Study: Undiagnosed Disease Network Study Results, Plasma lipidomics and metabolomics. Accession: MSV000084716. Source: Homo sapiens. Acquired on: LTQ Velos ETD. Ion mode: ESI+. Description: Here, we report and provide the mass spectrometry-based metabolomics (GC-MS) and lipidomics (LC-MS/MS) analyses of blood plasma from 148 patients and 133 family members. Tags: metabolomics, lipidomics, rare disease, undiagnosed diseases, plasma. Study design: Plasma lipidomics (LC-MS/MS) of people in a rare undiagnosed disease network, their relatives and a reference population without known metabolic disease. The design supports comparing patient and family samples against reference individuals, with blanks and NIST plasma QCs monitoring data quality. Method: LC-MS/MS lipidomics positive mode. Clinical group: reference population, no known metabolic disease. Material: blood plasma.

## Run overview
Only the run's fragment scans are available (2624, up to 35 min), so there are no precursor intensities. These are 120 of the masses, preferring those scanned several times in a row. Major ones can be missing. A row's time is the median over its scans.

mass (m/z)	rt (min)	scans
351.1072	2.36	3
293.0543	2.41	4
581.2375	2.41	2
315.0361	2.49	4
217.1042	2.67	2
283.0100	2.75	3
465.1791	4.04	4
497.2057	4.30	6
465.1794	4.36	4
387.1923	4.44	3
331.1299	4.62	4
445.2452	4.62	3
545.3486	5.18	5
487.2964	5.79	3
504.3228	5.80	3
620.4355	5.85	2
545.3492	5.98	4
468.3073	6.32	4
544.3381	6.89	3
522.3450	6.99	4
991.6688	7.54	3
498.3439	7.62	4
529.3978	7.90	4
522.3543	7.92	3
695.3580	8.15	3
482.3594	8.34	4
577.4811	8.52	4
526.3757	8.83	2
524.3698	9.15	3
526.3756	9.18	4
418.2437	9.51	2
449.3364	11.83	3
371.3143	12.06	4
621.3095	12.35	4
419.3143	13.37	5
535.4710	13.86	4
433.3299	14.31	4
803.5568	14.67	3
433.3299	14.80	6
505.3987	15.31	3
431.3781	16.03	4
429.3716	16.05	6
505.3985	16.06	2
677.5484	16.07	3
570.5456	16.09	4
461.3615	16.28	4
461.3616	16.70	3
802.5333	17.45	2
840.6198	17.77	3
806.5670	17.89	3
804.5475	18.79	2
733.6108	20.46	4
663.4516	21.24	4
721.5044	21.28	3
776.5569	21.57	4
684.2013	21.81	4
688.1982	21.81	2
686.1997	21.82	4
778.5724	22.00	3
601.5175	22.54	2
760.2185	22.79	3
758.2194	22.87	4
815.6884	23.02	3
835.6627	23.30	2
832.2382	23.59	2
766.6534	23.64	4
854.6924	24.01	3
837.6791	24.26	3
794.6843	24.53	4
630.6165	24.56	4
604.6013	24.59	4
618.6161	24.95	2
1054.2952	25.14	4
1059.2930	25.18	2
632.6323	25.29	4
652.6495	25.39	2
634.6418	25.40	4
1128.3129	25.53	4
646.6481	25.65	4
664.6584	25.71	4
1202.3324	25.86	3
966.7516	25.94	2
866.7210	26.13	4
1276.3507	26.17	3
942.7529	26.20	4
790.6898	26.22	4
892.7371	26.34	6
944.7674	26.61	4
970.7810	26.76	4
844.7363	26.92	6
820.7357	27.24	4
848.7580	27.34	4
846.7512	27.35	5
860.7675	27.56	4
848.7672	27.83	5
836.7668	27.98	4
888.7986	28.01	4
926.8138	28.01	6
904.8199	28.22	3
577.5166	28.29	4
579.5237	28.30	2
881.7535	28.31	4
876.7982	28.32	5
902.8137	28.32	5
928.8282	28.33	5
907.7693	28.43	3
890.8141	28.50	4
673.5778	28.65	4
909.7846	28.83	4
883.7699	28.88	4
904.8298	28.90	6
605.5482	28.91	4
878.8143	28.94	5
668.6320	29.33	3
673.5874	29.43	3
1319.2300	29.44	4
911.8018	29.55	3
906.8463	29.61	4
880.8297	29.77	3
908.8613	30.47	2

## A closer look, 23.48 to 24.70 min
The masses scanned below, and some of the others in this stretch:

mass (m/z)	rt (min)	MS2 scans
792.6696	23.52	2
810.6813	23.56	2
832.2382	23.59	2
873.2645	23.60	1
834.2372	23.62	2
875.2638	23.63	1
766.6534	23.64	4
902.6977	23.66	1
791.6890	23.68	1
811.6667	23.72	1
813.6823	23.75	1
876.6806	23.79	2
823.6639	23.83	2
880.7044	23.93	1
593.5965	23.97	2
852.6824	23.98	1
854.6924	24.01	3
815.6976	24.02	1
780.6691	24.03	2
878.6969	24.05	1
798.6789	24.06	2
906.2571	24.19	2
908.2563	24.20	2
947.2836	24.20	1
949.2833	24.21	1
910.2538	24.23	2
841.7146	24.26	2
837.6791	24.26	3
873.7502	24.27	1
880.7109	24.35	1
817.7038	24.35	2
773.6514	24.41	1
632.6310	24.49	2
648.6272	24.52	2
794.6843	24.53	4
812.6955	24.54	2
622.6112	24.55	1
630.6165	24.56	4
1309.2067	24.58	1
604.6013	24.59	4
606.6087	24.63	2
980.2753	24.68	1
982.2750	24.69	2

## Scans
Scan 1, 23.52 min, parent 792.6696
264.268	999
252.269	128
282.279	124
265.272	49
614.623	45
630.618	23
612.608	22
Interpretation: Probably HexCer 42:2;O2, C48H91NO8, as [M+H-H2O]+.
Fragment ions:
  614.623 = C42H80NO+
  282.279 = C18H36NO+
  264.268 = C18H34N+
  252.269 = C17H34N+

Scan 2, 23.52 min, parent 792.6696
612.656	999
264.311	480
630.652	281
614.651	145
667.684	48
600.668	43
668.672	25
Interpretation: Probably HexCer 42:2;O2, C48H91NO8, as [M+H-H2O]+. This scan alone may not settle the call.
Fragment ions:
  630.652 = C43H84NO+

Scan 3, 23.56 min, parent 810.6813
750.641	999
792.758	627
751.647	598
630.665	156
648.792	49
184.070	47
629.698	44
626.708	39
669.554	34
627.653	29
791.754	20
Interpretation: Tentative composition C48H92NO8+. This scan alone may not settle the call.

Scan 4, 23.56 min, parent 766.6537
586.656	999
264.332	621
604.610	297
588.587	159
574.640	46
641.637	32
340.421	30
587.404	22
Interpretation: The ion is C46H88NO7+. This scan alone may not settle the call.

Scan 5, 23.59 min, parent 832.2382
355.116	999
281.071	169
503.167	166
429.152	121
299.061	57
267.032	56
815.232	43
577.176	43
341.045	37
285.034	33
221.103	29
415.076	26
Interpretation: Reads as siloxane background ion. This scan alone may not settle the call.

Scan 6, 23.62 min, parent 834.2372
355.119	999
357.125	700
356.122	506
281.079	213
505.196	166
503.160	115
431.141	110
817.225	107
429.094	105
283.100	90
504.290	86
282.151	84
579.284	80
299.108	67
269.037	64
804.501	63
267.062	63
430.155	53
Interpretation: Reads as siloxane background ion. This scan alone may not settle the call.

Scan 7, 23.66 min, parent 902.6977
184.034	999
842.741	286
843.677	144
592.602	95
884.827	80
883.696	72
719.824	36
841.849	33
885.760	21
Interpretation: Tentative composition C54H97NO7P+. This scan alone may not settle the call. Some main peaks are unassigned, so the spectrum may be mixed.

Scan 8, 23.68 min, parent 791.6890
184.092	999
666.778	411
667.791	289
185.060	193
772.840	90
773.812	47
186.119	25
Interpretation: Tentative composition C45H94N2O6P+. What was isolated is the M+2 isotope of that ion.

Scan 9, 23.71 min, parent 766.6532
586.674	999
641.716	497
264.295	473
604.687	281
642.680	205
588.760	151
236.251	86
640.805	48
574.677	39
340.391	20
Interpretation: The ion is C46H88NO7+. This scan alone may not settle the call. Some main peaks are unassigned, so the spectrum may be mixed.

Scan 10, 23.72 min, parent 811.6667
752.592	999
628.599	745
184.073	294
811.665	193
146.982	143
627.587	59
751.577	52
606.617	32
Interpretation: Probably SM 40:0;O2, C45H93N2O6P, as [M+Na]+.
Fragment ions:
  811.665 = C45H93N2NaO6P+ precursor
  752.592 = C42H84NNaO6P+ (C3H9N lost)
  146.982 = C2H5NaO4P+

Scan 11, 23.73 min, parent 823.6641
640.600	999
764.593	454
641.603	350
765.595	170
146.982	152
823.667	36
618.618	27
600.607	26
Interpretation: Ion C46H93N2NaO6P+, likely [M+Na]+ of C46H93N2O6P; structure open. Class: Sphingolipids.
Fragment ions:
  823.667 = C46H93N2NaO6P+ precursor
  764.593 = C43H84NNaO6P+ (C3H9N lost)
  146.982 = C2H5NaO4P+

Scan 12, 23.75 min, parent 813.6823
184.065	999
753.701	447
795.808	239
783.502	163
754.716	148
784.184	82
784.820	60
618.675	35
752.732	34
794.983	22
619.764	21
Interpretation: [M+H]+ of SM 42:2;O2, C47H93N2O6P. This scan alone may not settle the call.

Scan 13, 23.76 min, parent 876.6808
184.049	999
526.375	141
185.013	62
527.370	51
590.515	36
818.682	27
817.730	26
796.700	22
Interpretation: Tentative composition C52H95NO7P+. This scan alone may not settle the call.

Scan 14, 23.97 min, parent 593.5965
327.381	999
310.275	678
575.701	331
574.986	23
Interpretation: Tentative composition C38H77N2O2+. This scan alone may not settle the call. Some main peaks are unassigned, so the spectrum may be mixed.

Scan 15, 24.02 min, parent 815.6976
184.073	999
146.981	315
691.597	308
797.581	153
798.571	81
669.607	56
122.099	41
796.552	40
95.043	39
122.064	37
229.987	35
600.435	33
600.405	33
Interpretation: [M+H]+ of SM 42:1;O2, C47H95N2O6P.
Fragment ions:
  691.597 = C40H84O6P+
  184.073 = C5H15NO4P+

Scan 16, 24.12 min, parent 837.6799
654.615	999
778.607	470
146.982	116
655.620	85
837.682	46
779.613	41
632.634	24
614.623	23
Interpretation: Probably SM 42:1;O2, C47H95N2O6P, as [M+Na]+.
Fragment ions:
  837.682 = C47H95N2NaO6P+ precursor
  778.607 = C44H86NNaO6P+ (C3H9N lost)
  146.982 = C2H5NaO4P+

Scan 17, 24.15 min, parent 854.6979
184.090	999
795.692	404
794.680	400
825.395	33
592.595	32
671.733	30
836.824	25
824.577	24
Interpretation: Tentative composition C50H97NO7P+. This scan alone may not settle the call.

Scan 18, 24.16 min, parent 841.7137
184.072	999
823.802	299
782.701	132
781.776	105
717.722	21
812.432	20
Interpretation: sphingomyelin; SM 44:2;O2; C49H97N2O6P; [M+H]+.
Fragment ions:
  184.072 = C5H15NO4P+

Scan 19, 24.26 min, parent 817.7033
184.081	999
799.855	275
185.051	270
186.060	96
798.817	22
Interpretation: Tentative composition C47H96N2O6P+. What was isolated is the M+2 isotope of that ion.

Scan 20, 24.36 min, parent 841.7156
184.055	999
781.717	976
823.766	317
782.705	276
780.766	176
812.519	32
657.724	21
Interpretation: Tentative composition C49H98N2O6P+. This scan alone may not settle the call.

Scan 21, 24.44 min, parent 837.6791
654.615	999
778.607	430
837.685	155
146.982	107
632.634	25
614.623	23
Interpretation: Probably SM 42:1;O2, C47H95N2O6P, as [M+Na]+.
Fragment ions:
  837.685 = C47H95N2NaO6P+ precursor
  778.607 = C44H86NNaO6P+ (C3H9N lost)
  146.982 = C2H5NaO4P+

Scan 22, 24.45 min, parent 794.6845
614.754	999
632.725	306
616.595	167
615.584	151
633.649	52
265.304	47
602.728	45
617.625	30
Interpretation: The ion is C48H92NO7+. This scan alone may not settle the call. Some main peaks are unassigned, so the spectrum may be mixed.

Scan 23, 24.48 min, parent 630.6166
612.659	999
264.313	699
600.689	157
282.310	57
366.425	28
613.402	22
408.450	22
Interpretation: Reads as inorganic or metal-containing ion.

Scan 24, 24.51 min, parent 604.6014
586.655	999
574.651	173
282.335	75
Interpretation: Tentative composition C40H78NO2+. This scan alone may not settle the call. Some main peaks are unassigned, so the spectrum may be mixed.

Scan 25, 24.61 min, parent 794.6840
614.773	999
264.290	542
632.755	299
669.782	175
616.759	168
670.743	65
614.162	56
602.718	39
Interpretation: The ion is C48H92NO7+. This scan alone may not settle the call. Some main peaks are unassigned, so the spectrum may be mixed.

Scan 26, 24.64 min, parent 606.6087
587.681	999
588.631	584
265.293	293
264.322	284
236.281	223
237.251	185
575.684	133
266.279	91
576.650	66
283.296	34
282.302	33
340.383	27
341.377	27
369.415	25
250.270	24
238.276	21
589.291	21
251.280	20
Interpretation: Tentative composition C40H78NO2+. What was isolated is the M+2 isotope of that ion.

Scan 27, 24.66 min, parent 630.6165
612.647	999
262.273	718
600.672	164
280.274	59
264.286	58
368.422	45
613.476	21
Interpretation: The ion is C42H80NO2+. This scan alone may not settle the call. Some main peaks are unassigned, so the spectrum may be mixed.

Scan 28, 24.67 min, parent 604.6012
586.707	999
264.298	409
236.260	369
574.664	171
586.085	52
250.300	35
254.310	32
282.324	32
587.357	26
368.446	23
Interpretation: Tentative composition C40H78NO2+. This scan alone may not settle the call. Some main peaks are unassigned, so the spectrum may be mixed.

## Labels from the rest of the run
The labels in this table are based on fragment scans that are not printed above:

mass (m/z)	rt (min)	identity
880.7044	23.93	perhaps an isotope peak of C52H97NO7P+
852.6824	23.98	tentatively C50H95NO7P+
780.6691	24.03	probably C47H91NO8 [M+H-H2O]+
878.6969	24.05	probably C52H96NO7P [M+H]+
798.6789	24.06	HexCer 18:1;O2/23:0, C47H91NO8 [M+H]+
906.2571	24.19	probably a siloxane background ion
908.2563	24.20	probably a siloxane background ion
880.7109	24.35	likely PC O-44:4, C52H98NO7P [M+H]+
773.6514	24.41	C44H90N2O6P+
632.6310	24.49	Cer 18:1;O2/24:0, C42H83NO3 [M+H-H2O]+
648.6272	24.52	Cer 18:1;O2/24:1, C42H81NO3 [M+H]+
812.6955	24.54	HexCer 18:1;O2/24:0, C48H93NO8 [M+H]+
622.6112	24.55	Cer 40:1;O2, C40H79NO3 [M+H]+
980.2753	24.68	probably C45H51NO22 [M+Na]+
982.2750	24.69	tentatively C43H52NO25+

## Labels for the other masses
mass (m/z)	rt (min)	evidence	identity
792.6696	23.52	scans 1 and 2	likely HexCer 42:2;O2, C48H91NO8 [M+H-H2O]+
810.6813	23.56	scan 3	tentatively C48H92NO8+
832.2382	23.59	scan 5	probably a siloxane background ion
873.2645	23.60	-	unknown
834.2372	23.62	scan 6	probably a siloxane background ion
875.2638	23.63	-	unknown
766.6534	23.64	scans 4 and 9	probably C46H88NO7+
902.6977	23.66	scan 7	tentatively C54H97NO7P+ (the spectrum may be mixed)
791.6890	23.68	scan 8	perhaps an isotope peak of C45H94N2O6P+
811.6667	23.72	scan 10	likely SM 40:0;O2, C45H93N2O6P [M+Na]+
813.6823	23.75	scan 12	likely SM 42:2;O2, C47H93N2O6P [M+H]+
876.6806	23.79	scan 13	tentatively C52H95NO7P+
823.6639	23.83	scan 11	probably C46H93N2O6P [M+Na]+
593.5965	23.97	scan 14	tentatively C38H77N2O2+ (the spectrum may be mixed)
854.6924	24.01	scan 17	tentatively C50H97NO7P+
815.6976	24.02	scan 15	SM 42:1;O2, C47H95N2O6P [M+H]+
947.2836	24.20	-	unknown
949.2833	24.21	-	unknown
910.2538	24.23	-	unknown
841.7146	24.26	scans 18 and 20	SM 44:2;O2, C49H97N2O6P [M+H]+
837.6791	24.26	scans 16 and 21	likely SM 42:1;O2, C47H95N2O6P [M+Na]+
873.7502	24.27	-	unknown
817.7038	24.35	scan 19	perhaps an isotope peak of C47H96N2O6P+
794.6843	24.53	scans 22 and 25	probably C48H92NO7+ (the spectrum may be mixed)
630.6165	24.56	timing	probably [M+H-H2O]+ of the molecule that gives 648.6272 (Cer 18:1;O2/24:1)
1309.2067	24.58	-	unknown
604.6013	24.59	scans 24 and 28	tentatively C40H78NO2+ (the spectrum may be mixed)
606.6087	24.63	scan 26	perhaps an isotope peak of C40H78NO2+

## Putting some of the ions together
- At 24.52 min, 2 masses probably come from one molecule, Cer 18:1;O2/24:1 (C42H81NO3): 648.6272 [M+H]+ and 630.6165 [M+H-H2O]+.